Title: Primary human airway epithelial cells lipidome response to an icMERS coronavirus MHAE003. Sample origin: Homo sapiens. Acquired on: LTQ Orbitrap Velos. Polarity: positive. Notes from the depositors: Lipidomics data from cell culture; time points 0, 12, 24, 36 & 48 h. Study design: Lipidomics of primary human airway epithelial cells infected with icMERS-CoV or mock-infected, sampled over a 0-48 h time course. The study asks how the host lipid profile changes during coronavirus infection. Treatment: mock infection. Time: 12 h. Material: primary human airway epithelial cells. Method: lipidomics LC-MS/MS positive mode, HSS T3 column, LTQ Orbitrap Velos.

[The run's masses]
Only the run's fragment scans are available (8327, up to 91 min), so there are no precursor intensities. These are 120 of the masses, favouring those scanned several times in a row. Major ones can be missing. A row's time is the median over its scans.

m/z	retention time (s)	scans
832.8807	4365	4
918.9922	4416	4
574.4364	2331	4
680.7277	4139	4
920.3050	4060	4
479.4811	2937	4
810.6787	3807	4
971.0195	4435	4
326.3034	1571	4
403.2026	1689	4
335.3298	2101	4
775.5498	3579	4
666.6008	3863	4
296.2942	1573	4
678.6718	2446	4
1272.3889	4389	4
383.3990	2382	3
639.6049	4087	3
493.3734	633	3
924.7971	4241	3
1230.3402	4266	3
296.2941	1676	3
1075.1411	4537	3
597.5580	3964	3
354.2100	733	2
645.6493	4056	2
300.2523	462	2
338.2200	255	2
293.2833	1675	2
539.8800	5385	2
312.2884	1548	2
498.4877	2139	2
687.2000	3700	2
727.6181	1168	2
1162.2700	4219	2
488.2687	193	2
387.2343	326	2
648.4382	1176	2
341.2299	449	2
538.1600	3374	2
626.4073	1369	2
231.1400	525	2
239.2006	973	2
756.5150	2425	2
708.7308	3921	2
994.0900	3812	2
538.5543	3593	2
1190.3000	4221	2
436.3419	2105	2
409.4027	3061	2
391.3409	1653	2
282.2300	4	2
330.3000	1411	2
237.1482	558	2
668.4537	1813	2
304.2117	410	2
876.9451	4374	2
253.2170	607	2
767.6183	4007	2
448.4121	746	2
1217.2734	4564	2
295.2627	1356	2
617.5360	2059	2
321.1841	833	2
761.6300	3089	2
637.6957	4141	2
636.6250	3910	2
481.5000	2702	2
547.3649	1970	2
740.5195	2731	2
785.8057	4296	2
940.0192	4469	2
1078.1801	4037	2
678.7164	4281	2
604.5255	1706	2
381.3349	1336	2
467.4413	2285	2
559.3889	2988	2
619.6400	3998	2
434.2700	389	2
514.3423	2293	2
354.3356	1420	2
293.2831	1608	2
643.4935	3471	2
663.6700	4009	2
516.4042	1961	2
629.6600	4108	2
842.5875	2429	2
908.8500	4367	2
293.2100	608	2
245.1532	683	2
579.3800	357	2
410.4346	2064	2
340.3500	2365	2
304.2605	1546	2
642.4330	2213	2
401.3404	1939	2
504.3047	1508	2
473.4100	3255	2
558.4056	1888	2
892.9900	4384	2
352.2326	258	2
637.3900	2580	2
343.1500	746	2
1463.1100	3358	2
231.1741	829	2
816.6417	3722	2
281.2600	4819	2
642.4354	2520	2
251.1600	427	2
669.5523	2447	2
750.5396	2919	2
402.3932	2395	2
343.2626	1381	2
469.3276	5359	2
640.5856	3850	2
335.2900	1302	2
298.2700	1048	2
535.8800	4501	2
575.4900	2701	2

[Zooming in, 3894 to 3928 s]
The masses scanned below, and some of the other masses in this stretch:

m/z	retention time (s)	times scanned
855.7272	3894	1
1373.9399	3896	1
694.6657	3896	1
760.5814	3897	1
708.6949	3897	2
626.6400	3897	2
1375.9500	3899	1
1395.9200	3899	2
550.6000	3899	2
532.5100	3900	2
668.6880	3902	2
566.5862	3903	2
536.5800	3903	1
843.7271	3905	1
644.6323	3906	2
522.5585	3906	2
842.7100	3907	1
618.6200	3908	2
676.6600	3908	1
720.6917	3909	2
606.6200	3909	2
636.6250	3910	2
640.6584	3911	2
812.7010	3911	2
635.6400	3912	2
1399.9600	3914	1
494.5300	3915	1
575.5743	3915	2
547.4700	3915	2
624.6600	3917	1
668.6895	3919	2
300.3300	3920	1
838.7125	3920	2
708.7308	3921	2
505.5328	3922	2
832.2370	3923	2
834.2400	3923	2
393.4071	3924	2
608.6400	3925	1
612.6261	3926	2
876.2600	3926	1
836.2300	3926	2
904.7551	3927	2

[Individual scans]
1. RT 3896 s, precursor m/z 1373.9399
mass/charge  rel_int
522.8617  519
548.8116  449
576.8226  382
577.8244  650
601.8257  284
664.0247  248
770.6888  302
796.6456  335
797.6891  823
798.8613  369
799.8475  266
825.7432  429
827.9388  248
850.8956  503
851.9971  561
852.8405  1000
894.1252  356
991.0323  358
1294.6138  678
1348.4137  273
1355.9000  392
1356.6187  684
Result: Ion formula probably C75H139O17P2+. This ion alone may not settle the call. Much of the strong signal is not assigned to this ion.

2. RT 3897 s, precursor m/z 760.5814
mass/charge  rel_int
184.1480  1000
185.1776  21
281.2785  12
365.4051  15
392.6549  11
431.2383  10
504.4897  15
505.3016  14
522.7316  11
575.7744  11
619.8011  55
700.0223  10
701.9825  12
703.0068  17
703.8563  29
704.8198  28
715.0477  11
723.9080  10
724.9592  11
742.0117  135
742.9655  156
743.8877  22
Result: Ion formula probably C42H83NO8P+. Much of the strong signal is not assigned to this ion.

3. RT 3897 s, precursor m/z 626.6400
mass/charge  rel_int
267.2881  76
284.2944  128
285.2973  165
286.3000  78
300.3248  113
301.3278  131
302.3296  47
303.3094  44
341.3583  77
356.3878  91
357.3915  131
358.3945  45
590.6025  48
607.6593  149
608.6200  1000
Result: Likely inorganic or metal-containing ion. A better scan would help confirm this. Estimated probability 0.78.

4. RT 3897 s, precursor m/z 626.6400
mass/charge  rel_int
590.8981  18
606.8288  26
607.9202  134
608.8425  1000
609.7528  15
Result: Likely inorganic or metal-containing ion. Estimated probability 0.65.

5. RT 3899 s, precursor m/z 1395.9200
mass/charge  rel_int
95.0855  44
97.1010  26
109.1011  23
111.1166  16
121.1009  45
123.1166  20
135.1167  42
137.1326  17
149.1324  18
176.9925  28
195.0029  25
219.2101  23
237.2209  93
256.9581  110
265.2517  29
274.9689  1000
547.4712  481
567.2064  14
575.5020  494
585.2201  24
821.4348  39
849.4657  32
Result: C75H138NaO17P2+; most likely C75H138O17P2 as [M+Na]+. No structure assigned. Estimated probability 0.82.
Peak formulas, by exact mass:
- 95.0855 C7H11+
- 121.1009 C9H13+
- 135.1167 C10H15+
- 237.2209 C16H29O+
- 256.9581 C3H8NaO8P2+
- 274.9689 C3H10NaO9P2+

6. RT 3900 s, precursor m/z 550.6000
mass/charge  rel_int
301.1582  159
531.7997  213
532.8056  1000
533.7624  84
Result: Likely inorganic or metal-containing ion. Estimated probability 0.65.

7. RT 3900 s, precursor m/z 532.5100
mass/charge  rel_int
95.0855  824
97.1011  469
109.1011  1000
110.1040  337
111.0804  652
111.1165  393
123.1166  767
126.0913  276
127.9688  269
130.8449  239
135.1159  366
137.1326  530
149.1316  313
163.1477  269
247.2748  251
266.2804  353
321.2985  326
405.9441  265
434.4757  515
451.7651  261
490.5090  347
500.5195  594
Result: Small ions: 163.1477 C12H19+, 149.1316 C11H17+, 137.1326 C10H17+, 135.1159 C10H15+, 126.0913 C7H12NO+, 123.1166 C9H15+, 111.1165 C8H15+, 109.1011 C8H13+, 97.1011 C7H13+, 95.0855 C7H11+. Formula candidates: C35H66NO2+ 0.29. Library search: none.

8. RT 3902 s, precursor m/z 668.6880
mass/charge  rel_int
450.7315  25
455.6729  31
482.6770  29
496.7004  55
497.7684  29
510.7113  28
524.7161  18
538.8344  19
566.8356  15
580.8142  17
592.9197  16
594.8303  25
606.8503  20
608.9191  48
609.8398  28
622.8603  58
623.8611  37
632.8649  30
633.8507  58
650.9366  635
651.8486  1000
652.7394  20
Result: Likely inorganic or metal-containing ion. Estimated probability 0.65.

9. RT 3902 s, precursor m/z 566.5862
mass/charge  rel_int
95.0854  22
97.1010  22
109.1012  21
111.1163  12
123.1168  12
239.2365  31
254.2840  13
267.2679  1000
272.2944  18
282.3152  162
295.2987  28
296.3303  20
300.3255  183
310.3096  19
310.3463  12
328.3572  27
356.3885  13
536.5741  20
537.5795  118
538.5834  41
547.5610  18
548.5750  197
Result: C37H76NO2+; most likely C37H75NO2 as [M+H]+. No structure assigned. Estimated probability 0.91.
Peak formulas, by exact mass:
- 267.2679 C18H35O+
- 282.3152 C19H40N+
- 300.3255 C19H42NO+
- 548.5750 C37H74NO+ (loss of H2O)

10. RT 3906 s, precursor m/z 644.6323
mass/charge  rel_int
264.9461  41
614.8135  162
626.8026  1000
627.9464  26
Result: Composition C43H82NO2+; not identified further. A better scan would help confirm this. Much of the strong signal is not assigned to this ion.

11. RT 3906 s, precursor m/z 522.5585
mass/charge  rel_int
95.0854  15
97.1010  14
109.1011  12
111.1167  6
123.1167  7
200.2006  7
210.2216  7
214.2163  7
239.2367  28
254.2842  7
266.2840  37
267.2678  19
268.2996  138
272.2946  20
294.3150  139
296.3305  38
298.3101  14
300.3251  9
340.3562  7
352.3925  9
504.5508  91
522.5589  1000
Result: C35H72NO+; most likely C35H71NO as [M+H]+. No structure assigned. Estimated probability 0.73.
Peak formulas, by exact mass:
- 95.0854 C7H11+
- 97.1010 C7H13+
- 109.1011 C8H13+
- 111.1167 C8H15+
- 123.1167 C9H15+
- 200.2006 C12H26NO+
- 210.2216 C14H28N+
- 214.2163 C13H28NO+
- 239.2367 C16H31O+
- 254.2842 C17H36N+
- 266.2840 C18H36N+
- 267.2678 C18H35O+
- 268.2996 C18H38N+
- 272.2946 C17H38NO+
- 294.3150 C20H40N+
- 296.3305 C20H42N+
- 298.3101 C19H40NO+
- 300.3251 C19H42NO+
- 340.3562 C22H46NO+
- 352.3925 C24H50N+
- 504.5508 C35H70N+ (loss of H2O)
- 522.5589 C35H72NO+ (precursor)

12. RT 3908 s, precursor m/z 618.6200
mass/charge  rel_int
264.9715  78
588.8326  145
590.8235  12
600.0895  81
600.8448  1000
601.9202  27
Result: Likely inorganic or metal-containing ion. Estimated probability 0.65.

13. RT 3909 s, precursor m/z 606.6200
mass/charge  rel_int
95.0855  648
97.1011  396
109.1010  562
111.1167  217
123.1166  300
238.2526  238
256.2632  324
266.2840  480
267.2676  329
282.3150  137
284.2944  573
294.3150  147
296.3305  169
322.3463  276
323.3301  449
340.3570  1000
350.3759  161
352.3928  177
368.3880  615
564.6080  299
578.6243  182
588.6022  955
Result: C40H80NO2+; most likely C40H79NO2 as [M+H]+. No structure assigned. Estimated probability 0.80.
Peak formulas, by exact mass:
- 95.0855 C7H11+
- 97.1011 C7H13+
- 109.1010 C8H13+
- 111.1167 C8H15+
- 123.1166 C9H15+
- 238.2526 C16H32N+
- 256.2632 C16H34NO+
- 266.2840 C18H36N+
- 267.2676 C18H35O+
- 282.3150 C19H40N+
- 284.2944 C18H38NO+
- 294.3150 C20H40N+
- 296.3305 C20H42N+
- 322.3463 C22H44N+
- 323.3301 C22H43O+
- 340.3570 C22H46NO+
- 350.3759 C24H48N+
- 352.3928 C24H50N+
- 368.3880 C24H50NO+
- 564.6080 C38H78NO+ (loss of C2H2O)
- 578.6243 C39H80NO+ (loss of CO)

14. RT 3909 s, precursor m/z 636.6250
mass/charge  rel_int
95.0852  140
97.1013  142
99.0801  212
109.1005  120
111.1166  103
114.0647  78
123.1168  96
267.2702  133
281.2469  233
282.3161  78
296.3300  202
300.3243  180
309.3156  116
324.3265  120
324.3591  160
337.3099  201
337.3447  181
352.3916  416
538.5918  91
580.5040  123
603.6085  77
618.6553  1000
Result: Ion formula probably C41H82NO3+. A better scan would help confirm this. Estimated probability 0.79.
Peak formulas, by exact mass:
- 95.0852 C7H11+
- 97.1013 C7H13+
- 99.0801 C6H11O+
- 109.1005 C8H13+
- 111.1166 C8H15+
- 123.1168 C9H15+
- 281.2469 C18H33O2+
- 282.3161 C19H40N+
- 296.3300 C20H42N+
- 300.3243 C19H42NO+
- 309.3156 C21H41O+
- 324.3265 C21H42NO+
- 337.3099 C22H41O2+
- 337.3447 C23H45O+
- 352.3916 C24H50N+
- 538.5918 C36H76NO+ (loss of C5H6O2)

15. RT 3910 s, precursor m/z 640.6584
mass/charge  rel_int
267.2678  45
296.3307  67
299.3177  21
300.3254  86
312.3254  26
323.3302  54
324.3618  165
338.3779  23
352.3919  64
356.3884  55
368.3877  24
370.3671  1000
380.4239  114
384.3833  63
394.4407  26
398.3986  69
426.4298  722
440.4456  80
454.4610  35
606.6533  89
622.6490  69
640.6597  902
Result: Ion formula probably C41H86NO3+. Estimated probability 0.81.
Peak formulas, by exact mass:
- 267.2678 C18H35O+
- 296.3307 C20H42N+
- 300.3254 C19H42NO+
- 323.3302 C22H43O+
- 324.3618 C22H46N+
- 352.3919 C24H50N+
- 356.3884 C23H50NO+
- 370.3671 C23H48NO2+
- 380.4239 C26H54N+
- 384.3833 C24H50NO2+
- 398.3986 C25H52NO2+
- 426.4298 C27H56NO2+
- 440.4456 C28H58NO2+
- 622.6490 C41H84NO2+ (loss of H2O)
- 640.6597 C41H86NO3+ (precursor)

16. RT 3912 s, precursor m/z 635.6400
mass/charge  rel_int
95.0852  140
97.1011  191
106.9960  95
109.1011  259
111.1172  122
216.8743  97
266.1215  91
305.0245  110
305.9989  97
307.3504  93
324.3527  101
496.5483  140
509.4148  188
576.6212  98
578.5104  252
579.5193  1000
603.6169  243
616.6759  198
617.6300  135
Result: Mass differences fit H2O to 617.6300, CH4O to 603.6169. Small ions: 111.1172 C8H15+, 109.1011 C8H13+, 97.1011 C7H13+, 95.0852 C7H11+. No confident formula. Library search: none.

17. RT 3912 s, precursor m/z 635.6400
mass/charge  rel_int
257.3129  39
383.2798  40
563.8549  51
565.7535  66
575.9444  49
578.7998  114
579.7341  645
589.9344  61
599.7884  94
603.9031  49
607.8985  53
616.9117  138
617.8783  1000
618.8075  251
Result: Likely inorganic or metal-containing ion. Estimated probability 0.65.

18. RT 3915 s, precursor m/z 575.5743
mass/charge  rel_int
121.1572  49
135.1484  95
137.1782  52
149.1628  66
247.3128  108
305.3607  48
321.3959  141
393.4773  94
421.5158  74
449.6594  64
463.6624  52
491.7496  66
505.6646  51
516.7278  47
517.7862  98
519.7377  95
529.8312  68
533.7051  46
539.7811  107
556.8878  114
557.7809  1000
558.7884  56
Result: Likely inorganic or metal-containing ion. Estimated probability 0.65.

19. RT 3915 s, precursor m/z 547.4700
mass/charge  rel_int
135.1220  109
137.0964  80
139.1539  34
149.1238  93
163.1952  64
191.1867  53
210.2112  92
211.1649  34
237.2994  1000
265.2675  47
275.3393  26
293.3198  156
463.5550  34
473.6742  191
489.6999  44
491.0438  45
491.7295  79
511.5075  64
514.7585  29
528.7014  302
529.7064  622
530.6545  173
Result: Composition C35H63O4+; not identified further. A better scan would help confirm this.

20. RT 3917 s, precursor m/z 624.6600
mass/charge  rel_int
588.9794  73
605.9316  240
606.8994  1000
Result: Likely inorganic or metal-containing ion. A better scan would help confirm this. Estimated probability 0.78.

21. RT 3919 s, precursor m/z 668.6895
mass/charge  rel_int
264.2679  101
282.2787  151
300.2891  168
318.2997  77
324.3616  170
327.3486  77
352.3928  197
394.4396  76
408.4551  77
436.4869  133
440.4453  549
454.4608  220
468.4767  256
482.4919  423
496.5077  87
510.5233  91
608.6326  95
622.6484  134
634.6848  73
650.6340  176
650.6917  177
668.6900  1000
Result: Ion formula probably C43H90NO3+. Estimated probability 0.63.
Peak formulas, by exact mass:
- 264.2679 C18H34N+
- 282.2787 C18H36NO+
- 300.2891 C18H38NO2+
- 318.2997 C18H40NO3+
- 324.3616 C22H46N+
- 352.3928 C24H50N+
- 394.4396 C27H56N+
- 408.4551 C28H58N+
- 436.4869 C30H62N+
- 440.4453 C28H58NO2+
- 454.4608 C29H60NO2+
- 468.4767 C30H62NO2+
- 482.4919 C31H64NO2+
- 496.5077 C32H66NO2+
- 510.5233 C33H68NO2+
- 608.6326 C40H82NO2+ (loss of C3H8O)
- 622.6484 C41H84NO2+ (loss of C2H6O)
- 668.6900 C43H90NO3+ (precursor)

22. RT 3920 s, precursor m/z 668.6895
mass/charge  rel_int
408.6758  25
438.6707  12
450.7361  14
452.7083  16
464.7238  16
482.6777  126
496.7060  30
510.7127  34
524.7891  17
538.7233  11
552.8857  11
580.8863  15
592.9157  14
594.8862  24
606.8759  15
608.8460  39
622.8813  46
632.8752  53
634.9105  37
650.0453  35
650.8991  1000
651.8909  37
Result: Likely inorganic or metal-containing ion. Estimated probability 0.65.

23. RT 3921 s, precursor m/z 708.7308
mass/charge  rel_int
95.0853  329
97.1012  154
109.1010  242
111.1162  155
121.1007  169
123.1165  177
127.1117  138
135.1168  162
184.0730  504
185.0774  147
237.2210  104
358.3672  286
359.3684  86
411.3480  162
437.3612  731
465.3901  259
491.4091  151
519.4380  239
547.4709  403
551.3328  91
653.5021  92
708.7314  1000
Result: Small ions: 135.1168 C10H15+, 127.1117 C8H15O+, 123.1165 C9H15+, 121.1007 C9H13+, 111.1162 C8H15+, 109.1010 C8H13+, 97.1012 C7H13+, 95.0853 C7H11+. No confident formula. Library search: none.

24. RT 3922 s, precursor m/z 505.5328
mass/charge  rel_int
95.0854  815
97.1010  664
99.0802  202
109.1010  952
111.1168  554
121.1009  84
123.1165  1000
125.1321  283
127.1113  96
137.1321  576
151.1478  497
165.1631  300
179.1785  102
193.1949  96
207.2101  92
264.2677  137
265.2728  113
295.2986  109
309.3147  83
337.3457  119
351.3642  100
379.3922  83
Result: Formula candidates: C35H69O+ 0.63. If right, neutral C35H68O, [M+H]+. Under C35H69O+: fragment formulas: 379.3922 C26H51O+, 337.3457 C23H45O+, 309.3147 C21H41O+, 295.2986 C20H39O+, 207.2101 C15H27+, 193.1949 C14H25+, 179.1785 C13H23+, 165.1631 C12H21+, 151.1478 C11H19+, 137.1321 C10H17+, 127.1113 C8H15O+, 125.1321 C9H17+, 123.1165 C9H15+, 121.1009 C9H13+, 111.1168 C8H15+, 109.1010 C8H13+, 99.0802 C6H11O+, 97.1010 C7H13+, 95.0854 C7H11+. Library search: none.

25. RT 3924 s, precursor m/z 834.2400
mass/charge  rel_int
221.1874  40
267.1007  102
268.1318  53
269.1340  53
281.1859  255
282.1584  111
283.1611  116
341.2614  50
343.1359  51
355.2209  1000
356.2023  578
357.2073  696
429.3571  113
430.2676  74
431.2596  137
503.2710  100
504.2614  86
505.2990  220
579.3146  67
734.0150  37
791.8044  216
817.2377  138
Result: Likely siloxane background ion. A better scan would help confirm this. Estimated probability 0.93.

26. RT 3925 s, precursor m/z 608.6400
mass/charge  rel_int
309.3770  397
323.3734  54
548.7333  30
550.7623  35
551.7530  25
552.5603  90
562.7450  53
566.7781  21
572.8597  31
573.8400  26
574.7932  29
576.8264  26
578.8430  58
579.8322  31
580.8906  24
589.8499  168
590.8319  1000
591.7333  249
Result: Likely inorganic or metal-containing ion. Estimated probability 0.65.

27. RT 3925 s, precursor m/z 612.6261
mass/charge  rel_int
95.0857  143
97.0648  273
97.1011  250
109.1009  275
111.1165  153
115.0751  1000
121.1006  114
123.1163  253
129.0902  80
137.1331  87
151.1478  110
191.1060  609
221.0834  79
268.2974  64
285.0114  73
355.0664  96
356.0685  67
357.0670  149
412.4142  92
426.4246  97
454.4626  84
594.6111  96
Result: Small ions: 151.1478 C11H19+, 137.1331 C10H17+, 123.1163 C9H15+, 121.1006 C9H13+, 111.1165 C8H15+, 109.1009 C8H13+, 97.1011 C7H13+, 95.0857 C7H11+. Formula candidates: C39H82NO3+ 0.44. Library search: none.

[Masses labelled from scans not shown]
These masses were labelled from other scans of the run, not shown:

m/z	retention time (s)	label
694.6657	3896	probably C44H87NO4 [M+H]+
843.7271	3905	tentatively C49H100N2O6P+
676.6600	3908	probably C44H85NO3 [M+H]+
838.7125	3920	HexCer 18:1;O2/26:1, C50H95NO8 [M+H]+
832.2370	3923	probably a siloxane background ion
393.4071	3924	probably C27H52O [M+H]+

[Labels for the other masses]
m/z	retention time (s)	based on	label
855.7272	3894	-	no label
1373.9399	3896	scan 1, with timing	probably [M+H]+ of the molecule that gives 1395.9200 (C75H138O17P2)
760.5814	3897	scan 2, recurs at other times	tentatively C42H83NO8P+ (the spectrum may be mixed) (perhaps background, or a peak's tail)
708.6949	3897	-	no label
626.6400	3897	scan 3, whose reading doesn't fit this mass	no label
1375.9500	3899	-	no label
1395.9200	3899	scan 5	probably C75H138O17P2 [M+Na]+
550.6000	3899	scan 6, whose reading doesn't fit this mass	no label
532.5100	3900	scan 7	no label
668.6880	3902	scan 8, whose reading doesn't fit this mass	no label
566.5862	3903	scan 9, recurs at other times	probably C37H75NO2 [M+H]+ (perhaps background, or a peak's tail)
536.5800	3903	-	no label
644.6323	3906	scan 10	probably C43H82NO2+ (the spectrum may be mixed)
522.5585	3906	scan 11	probably C35H71NO [M+H]+
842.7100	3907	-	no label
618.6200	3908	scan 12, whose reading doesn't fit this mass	no label
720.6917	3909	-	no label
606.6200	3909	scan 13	probably C40H79NO2 [M+H]+
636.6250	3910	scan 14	tentatively C41H82NO3+
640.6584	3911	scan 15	tentatively C41H86NO3+
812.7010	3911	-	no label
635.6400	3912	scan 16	no label
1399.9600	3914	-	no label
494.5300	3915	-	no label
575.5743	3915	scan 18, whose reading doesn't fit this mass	no label
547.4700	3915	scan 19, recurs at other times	probably C35H63O4+ (perhaps background, or a peak's tail)
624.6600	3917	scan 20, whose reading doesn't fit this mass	no label
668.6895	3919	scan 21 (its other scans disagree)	tentatively C43H90NO3+
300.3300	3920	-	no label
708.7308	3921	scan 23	no label
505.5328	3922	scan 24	no label
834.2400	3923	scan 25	probably a siloxane background ion
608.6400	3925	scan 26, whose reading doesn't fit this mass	no label
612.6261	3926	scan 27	no label
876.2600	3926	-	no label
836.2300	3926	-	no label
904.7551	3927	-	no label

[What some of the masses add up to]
- At 3899 s, 2 masses probably come from one molecule, C75H138O17P2: 1395.9200 [M+Na]+ and 1373.9399 [M+H]+.